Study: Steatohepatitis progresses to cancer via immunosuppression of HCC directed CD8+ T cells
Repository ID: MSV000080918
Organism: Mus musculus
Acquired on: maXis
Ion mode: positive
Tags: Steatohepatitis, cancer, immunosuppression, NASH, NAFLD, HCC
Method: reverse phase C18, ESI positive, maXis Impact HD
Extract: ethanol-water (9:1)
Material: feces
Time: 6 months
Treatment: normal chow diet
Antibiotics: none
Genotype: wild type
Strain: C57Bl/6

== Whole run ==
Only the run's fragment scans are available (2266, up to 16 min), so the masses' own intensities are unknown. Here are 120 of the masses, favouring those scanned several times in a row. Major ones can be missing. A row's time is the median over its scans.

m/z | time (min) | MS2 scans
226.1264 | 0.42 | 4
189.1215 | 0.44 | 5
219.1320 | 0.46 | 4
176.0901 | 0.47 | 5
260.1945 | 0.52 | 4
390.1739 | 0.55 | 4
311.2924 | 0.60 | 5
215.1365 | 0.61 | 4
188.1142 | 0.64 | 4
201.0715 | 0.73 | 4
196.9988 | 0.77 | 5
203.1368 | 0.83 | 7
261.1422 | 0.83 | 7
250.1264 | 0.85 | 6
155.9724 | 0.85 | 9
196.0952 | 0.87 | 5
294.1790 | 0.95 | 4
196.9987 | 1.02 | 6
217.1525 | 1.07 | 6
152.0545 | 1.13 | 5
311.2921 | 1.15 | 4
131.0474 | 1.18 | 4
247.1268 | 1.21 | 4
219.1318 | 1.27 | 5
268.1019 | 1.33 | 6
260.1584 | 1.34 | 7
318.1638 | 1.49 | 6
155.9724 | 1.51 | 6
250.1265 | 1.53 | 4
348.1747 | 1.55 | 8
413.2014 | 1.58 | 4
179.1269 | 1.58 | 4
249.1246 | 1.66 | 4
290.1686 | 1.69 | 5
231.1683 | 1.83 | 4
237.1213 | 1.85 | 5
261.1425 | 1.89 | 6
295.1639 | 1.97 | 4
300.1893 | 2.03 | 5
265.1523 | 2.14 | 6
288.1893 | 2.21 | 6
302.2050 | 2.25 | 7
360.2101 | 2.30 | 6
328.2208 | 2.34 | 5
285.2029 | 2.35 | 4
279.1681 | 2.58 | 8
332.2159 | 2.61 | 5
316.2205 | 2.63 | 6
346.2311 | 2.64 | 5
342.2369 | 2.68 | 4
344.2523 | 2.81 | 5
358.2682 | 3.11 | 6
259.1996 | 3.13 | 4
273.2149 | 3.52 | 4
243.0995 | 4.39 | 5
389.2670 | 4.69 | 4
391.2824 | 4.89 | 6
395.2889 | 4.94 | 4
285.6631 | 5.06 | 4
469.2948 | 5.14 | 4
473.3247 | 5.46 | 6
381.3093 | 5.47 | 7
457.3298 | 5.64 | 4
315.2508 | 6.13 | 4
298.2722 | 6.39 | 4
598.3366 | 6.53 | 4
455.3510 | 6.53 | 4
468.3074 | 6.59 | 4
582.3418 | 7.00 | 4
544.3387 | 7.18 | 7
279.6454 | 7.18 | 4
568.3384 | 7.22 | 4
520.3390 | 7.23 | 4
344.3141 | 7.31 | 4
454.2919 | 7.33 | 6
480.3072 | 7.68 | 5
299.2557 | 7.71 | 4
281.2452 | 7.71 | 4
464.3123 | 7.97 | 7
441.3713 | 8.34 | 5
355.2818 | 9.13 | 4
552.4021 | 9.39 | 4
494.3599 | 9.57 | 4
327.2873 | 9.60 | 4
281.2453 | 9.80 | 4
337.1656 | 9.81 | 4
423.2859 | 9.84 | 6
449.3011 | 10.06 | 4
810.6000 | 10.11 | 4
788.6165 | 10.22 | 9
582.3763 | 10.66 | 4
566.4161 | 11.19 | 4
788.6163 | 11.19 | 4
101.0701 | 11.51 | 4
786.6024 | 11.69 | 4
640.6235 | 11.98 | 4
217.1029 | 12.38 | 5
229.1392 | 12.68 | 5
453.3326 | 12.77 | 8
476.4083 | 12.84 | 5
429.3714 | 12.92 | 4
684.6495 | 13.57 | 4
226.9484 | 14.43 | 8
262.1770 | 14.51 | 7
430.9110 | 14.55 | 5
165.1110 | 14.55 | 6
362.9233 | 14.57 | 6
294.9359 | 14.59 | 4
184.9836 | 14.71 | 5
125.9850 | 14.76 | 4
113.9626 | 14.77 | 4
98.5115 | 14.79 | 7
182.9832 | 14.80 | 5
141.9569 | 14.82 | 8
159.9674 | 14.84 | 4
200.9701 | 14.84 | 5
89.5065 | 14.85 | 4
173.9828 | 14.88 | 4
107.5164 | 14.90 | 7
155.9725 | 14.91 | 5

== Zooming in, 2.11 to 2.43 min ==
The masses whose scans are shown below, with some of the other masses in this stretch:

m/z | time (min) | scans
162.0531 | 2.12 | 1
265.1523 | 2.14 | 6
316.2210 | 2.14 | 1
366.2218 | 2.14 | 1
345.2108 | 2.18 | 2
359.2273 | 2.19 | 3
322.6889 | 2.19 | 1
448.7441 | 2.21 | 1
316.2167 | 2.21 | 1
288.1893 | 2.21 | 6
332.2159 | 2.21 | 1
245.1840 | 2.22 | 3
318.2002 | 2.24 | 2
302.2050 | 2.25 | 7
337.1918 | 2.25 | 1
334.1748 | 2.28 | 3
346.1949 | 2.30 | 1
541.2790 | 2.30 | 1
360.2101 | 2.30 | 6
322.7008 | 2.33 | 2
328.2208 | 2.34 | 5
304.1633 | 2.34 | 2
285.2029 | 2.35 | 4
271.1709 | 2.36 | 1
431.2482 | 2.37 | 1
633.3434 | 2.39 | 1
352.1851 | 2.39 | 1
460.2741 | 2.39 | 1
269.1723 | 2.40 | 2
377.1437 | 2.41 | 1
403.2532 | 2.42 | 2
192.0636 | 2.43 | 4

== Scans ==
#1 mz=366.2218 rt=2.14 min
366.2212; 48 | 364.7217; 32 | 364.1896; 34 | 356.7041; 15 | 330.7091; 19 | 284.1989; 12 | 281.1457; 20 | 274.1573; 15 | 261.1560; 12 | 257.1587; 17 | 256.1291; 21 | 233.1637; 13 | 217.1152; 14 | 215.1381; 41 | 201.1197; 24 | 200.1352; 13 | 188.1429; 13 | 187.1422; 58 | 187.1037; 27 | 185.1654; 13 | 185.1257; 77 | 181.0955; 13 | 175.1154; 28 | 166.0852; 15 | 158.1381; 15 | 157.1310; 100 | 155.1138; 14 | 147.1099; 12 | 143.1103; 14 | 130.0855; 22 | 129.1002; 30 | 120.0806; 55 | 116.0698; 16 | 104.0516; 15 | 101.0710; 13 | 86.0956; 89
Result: Low-mass fragments fit 158.1381 C6H16N5+, 130.0855 C6H12NO2+, 120.0806 C8H10N+, 116.0698 C5H10NO2+, 101.0710 C4H9N2O+, 86.0956 C5H12N+. Often a marker: 120.0806 (phenylalanine immonium), 86.0956 (leucine or isoleucine immonium); isomers are possible. Formula: undetermined. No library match.

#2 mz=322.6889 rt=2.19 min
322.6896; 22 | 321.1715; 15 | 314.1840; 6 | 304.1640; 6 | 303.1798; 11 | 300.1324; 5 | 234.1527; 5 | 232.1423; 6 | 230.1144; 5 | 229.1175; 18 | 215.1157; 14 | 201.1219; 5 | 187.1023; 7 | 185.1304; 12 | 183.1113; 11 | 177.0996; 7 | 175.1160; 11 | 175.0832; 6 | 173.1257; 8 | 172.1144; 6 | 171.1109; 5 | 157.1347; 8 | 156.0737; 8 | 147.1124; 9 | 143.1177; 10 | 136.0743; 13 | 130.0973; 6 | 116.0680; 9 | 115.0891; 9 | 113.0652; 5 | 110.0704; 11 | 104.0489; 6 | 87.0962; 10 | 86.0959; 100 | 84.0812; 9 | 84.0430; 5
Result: Low-mass fragments fit 104.0489 C7H6N+, 86.0959 C5H12N+. Often a marker: 86.0959 (leucine or isoleucine immonium); isomers are possible. Formula: undetermined. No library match.

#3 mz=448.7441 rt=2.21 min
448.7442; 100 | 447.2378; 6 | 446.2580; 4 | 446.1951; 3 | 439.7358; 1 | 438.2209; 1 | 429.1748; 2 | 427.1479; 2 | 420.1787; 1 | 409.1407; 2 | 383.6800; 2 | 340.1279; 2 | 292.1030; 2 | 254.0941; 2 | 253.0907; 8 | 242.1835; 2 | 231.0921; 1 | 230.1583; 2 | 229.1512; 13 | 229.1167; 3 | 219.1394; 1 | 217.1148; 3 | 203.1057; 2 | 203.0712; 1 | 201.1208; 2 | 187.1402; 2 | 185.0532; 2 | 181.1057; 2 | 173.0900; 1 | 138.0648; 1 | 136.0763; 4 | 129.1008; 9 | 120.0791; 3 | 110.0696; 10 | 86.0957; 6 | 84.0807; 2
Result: Low-mass fragments fit 173.0900 C7H13N2O3+, 120.0791 C8H10N+, 86.0957 C5H12N+, 84.0807 C5H10N+. Often a marker: 120.0791 (phenylalanine immonium), 86.0957 (leucine or isoleucine immonium), 84.0807 (lysine or pipecolate immonium); isomers are possible. Formula: undetermined. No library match.

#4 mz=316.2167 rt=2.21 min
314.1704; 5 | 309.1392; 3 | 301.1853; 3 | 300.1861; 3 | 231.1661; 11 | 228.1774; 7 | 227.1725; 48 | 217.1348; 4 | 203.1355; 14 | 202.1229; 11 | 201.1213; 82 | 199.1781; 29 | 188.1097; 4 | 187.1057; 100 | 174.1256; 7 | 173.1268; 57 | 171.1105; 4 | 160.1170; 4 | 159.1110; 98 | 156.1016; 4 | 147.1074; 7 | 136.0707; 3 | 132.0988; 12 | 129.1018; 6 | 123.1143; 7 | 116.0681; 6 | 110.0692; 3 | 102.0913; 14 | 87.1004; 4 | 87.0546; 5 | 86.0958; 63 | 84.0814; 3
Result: Low-mass fragments fit 129.1018 C6H13N2O+, 102.0913 C5H12NO+, 87.0546 C3H7N2O+, 86.0958 C5H12N+. Often a marker: 86.0958 (leucine or isoleucine immonium); isomers are possible. Formula: undetermined. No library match.

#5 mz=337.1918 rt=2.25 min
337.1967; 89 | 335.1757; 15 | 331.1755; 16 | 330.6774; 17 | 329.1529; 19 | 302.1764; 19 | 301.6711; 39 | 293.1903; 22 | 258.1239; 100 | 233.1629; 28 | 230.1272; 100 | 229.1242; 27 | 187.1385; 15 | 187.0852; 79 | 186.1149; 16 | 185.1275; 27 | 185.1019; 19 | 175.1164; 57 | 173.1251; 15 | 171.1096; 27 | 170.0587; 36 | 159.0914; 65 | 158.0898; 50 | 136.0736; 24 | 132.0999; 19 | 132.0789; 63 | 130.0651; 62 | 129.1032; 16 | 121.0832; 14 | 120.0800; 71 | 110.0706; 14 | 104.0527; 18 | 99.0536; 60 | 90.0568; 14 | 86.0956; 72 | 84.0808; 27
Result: Low-mass fragments fit 120.0800 C8H10N+, 86.0956 C5H12N+, 84.0808 C5H10N+. Often a marker: 120.0800 (phenylalanine immonium), 86.0956 (leucine or isoleucine immonium), 84.0808 (lysine or pipecolate immonium); isomers are possible. Formula: undetermined. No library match.

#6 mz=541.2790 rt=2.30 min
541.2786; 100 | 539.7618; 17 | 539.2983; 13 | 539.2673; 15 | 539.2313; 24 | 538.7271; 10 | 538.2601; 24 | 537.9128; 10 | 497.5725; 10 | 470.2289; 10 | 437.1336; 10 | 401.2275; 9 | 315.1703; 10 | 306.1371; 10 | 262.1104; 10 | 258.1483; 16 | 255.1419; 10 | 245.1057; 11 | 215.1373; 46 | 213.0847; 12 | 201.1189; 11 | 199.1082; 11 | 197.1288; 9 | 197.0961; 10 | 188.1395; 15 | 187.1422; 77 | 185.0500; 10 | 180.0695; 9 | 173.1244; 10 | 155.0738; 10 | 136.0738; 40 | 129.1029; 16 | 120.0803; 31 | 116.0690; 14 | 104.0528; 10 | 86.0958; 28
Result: Low-mass fragments fit 120.0803 C8H10N+, 116.0690 C5H10NO2+, 86.0958 C5H12N+. Often a marker: 120.0803 (phenylalanine immonium), 86.0958 (leucine or isoleucine immonium); isomers are possible. Formula: undetermined. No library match.

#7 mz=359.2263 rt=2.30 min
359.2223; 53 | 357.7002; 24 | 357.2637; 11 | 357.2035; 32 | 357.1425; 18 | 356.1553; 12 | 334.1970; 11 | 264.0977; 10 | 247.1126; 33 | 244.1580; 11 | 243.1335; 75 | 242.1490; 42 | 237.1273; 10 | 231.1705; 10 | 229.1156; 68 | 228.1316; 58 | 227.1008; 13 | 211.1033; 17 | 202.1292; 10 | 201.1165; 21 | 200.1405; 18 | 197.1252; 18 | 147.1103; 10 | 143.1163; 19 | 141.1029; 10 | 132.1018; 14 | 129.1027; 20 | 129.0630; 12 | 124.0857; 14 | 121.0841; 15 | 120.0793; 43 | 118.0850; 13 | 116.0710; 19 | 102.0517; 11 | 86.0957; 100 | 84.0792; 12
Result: Low-mass fragments fit 132.1018 C6H14NO2+, 120.0793 C8H10N+, 118.0850 C5H12NO2+, 86.0957 C5H12N+, 84.0792 C5H10N+. Often a marker: 120.0793 (phenylalanine immonium), 86.0957 (leucine or isoleucine immonium); isomers are possible. Formula: undetermined. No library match.

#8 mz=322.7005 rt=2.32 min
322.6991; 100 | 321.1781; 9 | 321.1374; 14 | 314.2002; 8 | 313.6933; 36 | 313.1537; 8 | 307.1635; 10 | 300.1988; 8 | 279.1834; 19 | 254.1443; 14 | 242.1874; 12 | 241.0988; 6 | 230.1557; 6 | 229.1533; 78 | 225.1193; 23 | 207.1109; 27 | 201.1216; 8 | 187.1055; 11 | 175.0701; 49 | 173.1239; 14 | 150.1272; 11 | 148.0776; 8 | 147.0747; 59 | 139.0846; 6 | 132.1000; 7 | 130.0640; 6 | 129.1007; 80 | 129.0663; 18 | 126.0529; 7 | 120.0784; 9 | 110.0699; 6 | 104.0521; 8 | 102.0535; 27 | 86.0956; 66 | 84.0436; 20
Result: Low-mass fragments fit 102.0535 C4H8NO2+, 86.0956 C5H12N+, 84.0436 C4H6NO+. Often a marker: 86.0956 (leucine or isoleucine immonium), 84.0436 (glutamate or glutamine fragment); isomers are possible. Formula: undetermined. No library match.

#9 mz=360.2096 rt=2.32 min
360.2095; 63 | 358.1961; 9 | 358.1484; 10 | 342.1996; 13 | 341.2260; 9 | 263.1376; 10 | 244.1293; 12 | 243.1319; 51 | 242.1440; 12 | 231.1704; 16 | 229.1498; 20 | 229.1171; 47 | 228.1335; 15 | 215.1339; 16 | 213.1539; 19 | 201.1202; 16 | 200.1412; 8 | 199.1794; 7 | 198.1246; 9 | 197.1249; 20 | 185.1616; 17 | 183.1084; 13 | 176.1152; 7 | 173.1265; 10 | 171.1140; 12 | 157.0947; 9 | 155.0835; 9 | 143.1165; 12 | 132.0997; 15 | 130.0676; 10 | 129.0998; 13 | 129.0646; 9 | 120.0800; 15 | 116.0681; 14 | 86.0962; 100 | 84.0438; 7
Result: C16H30N3O6+; most likely C16H29N3O6 as [M+H]+. No structure assigned.
Peak formulas, by exact mass: 84.0438 C4H6NO+ | 86.0962 C5H12N+ | 120.0800 C8H10N+ | 129.0646 C5H9N2O2+ | 132.0997 C6H14NO2+ | 143.1165 C7H15N2O+ | 155.0835 C12H11+ | 157.0947 C7H13N2O2+ | 173.1265 C8H17N2O2+ | 198.1246 C14H16N+ | 199.1794 C11H23N2O+ | 200.1412 C14H18N+ | 201.1202 C9H17N2O3+ | 229.1171 C10H17N2O4+ | 231.1704 C14H21N3+• | 243.1319 C11H19N2O4+ | 244.1293 C15H18NO2+ | 263.1376 C14H19N2O3+ | 342.1996 C16H28N3O5+ | 360.2095 C16H30N3O6+ (precursor)

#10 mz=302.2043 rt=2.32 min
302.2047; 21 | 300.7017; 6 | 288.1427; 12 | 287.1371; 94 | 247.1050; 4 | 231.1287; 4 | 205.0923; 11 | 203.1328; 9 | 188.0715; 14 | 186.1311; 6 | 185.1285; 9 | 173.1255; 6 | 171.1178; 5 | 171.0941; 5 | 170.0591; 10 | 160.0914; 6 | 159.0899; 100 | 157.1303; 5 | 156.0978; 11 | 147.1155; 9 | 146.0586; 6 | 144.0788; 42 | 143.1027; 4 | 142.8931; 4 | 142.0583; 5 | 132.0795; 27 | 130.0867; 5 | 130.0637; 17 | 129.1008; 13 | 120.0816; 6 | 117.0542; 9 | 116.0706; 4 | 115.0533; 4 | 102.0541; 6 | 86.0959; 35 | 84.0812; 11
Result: C14H28N3O4+; most likely C14H27N3O4 as [M+H]+. No structure assigned. A better scan would help confirm this.
Chance of each structure for C14H27N3O4 [M+H]+: Gly-Leu-Ile, CCC(C)C(NC(=O)C(CC(C)C)NC(=O)CN)C(=O)O, p=0.06 | Gly-Leu-Leu, CC(C)CC(NC(=O)C(CC(C)C)NC(=O)CN)C(=O)O, p=0.04 | CC(C)CC(N)C(=O)NCC(=O)NC(CC(C)C)C(=O)O, p=0.04 | Gly-Ile-Leu, CCC(C)C(NC(=O)CN)C(=O)NC(CC(C)C)C(=O)O, p=0.03 | Gly-Ile-Ile, CCC(C)C(NC(=O)C(NC(=O)CN)C(C)CC)C(=O)O, p=0.03 | not listed, p=0.80
Peak formulas, by exact mass: 86.0959 C5H12N+ | 102.0541 C4H8NO2+ | 115.0533 C9H7+ | 117.0542 C5H9O3+ | 129.1008 C6H13N2O+ | 130.0637 C9H8N+ | 132.0795 C9H10N+ | 144.0788 C10H10N+ | 146.0586 C9H8NO+ | 147.1155 C11H15+ | 159.0899 C10H11N2+ | 302.2047 C14H28N3O4+ (precursor)

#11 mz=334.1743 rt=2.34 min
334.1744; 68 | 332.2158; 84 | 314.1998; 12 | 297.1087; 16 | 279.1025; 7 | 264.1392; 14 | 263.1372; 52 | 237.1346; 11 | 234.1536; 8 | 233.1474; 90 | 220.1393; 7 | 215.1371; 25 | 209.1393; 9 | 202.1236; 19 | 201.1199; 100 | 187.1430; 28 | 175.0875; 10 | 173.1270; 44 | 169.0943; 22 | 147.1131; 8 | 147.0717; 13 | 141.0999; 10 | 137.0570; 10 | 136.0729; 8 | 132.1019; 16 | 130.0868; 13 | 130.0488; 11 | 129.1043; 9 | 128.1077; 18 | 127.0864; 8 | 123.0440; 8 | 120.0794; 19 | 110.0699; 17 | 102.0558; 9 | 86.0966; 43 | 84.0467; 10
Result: Best ion formula, uncertain: C17H24N3O4+. A better scan would help confirm this.

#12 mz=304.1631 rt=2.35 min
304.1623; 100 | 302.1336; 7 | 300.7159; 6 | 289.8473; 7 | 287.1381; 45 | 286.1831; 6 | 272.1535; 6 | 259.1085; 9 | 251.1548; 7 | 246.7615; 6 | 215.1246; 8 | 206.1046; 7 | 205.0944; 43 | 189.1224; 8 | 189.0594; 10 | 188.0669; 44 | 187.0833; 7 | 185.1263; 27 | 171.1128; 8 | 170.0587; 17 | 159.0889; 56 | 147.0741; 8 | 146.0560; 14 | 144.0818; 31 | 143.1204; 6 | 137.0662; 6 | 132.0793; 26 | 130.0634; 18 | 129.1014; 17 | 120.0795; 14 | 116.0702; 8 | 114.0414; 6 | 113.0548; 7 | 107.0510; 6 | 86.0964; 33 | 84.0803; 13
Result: Ion formula C16H22N3O3+; adduct and structure open. Likely class: Carboxylic acids and derivatives.
Peak formulas, by exact mass: 84.0803 C5H10N+ | 86.0964 C5H12N+ | 116.0702 C5H10NO2+ | 120.0795 C8H10N+ | 129.1014 C6H13N2O+ | 130.0634 C9H8N+ | 132.0793 C9H10N+ | 147.0741 C5H11N2O3+ | 170.0587 C11H8NO+ | 185.1263 C9H17N2O2+ | 189.1224 C8H17N2O3+ | 205.0944 C11H13N2O2+ | 206.1046 C11H14N2O2+• | 287.1381 C16H19N2O3+ | 304.1623 C16H22N3O3+ (precursor)

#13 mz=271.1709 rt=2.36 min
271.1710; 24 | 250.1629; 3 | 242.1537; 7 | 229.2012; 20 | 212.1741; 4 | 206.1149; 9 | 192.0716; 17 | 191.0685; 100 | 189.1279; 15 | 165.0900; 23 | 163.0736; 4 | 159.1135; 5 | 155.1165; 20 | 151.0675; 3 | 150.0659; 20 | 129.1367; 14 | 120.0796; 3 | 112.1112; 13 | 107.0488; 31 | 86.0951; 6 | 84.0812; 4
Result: Low-mass fragments fit 129.1367 C7H17N2+, 86.0951 C5H12N+. Formula: undetermined. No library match.

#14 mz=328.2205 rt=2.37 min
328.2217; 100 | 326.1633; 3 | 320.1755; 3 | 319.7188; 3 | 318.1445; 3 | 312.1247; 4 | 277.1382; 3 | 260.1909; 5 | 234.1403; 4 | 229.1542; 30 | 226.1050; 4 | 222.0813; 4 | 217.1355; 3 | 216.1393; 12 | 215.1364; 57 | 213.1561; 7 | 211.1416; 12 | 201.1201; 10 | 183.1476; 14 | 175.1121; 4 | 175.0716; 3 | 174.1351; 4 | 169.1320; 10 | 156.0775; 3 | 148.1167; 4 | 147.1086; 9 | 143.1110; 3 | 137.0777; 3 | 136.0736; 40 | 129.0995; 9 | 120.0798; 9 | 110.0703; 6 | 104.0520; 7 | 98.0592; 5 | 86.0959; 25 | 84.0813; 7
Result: C16H30N3O4+; most likely C16H29N3O4 as [M+H]+. No structure assigned.
Chance of each structure for C16H29N3O4 [M+H]+: CCC(C)C(NC(=O)C1CCCN1C(=O)C(N)C(C)C)C(=O)O, p=0.24 | Diprotin B, CC(C)CC(NC(=O)C1CCCN1C(=O)C(N)C(C)C)C(=O)O, p=0.17 | Ile-Pro-Val, CCC(C)C(N)C(=O)N1CCCC1C(=O)NC(C(=O)O)C(C)C, p=0.07 | not listed, p=0.52
Peak formulas, by exact mass: 86.0959 C5H12N+ | 98.0592 C5H8NO+ | 110.0703 C5H8N3+ | 120.0798 C8H10N+ | 136.0736 C8H10NO+ | 169.1320 C9H17N2O+ | 183.1476 C10H19N2O+ | 201.1201 C9H17N2O3+ | 211.1416 C11H19N2O2+ | 215.1364 C10H19N2O3+ | 226.1050 C11H16NO4+ | 229.1542 C11H21N2O3+ | 328.2217 C16H30N3O4+ (precursor)

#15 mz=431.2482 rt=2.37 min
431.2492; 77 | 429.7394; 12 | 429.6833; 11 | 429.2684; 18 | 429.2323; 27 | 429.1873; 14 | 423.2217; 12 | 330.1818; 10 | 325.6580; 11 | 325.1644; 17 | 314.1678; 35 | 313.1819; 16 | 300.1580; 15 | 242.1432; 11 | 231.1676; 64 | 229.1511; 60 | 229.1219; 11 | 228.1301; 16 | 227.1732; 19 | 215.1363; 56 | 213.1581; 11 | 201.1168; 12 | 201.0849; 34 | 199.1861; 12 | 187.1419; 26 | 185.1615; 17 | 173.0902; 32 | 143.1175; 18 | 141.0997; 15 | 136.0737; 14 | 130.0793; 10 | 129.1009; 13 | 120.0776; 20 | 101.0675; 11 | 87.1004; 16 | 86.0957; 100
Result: Best ion formula, uncertain: C19H35N4O7+.
Peak formulas, by exact mass: 86.0957 C5H12N+ | 129.1009 C6H13N2O+ | 136.0737 C8H10NO+ | 143.1175 C7H15N2O+ | 173.0902 C7H13N2O3+ | 187.1419 C9H19N2O2+ | 201.0849 C8H13N2O4+ | 213.1581 C11H21N2O2+ | 215.1363 C10H19N2O3+ | 227.1732 C12H23N2O2+ | 229.1219 C15H17O2+ | 229.1511 C11H21N2O3+ | 231.1676 C11H23N2O3+ | 300.1580 C18H22NO3+ | 314.1678 C14H24N3O5+ | 431.2492 C19H35N4O7+ (precursor)

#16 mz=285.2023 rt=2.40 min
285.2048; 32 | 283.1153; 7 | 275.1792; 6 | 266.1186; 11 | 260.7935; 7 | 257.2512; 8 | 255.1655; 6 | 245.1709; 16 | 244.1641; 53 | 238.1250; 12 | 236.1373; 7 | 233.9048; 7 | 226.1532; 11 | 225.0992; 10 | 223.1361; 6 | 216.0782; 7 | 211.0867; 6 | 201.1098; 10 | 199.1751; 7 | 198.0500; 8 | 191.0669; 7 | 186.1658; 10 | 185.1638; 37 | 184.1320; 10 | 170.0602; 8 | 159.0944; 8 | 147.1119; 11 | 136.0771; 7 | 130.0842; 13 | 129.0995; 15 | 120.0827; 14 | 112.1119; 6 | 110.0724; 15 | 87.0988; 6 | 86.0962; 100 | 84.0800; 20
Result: Low-mass fragments fit 84.0800 C5H10N+. Often a marker: 84.0800 (lysine or pipecolate immonium); isomers are possible. Formula: undetermined. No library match.

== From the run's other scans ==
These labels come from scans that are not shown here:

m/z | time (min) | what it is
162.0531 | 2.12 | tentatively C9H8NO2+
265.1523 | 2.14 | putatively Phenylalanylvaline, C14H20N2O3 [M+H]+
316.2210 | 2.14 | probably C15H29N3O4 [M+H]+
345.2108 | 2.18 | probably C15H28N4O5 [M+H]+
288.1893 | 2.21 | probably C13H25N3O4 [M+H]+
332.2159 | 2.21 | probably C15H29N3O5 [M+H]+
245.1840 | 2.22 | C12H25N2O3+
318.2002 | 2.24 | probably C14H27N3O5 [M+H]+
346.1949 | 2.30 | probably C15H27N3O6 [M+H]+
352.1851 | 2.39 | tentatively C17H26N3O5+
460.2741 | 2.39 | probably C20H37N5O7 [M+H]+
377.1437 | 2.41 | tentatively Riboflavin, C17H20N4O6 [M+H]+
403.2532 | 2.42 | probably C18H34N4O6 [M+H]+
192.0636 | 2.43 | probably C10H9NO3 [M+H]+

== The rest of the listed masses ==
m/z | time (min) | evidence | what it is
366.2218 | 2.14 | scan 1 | unknown
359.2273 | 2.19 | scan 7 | unknown
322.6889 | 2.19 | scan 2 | unknown
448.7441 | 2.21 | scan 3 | unknown
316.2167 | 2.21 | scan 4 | unknown
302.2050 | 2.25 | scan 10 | probably C14H27N3O4 [M+H]+
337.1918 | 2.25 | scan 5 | unknown
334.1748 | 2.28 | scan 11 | tentatively C17H24N3O4+
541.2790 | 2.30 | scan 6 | unknown
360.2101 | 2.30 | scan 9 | probably C16H29N3O6 [M+H]+
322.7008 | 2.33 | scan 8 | unknown
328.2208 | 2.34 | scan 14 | probably C16H29N3O4 [M+H]+
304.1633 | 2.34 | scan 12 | C16H22N3O3+
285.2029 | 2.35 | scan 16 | unknown
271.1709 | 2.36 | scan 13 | unknown
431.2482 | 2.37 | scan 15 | tentatively C19H35N4O7+
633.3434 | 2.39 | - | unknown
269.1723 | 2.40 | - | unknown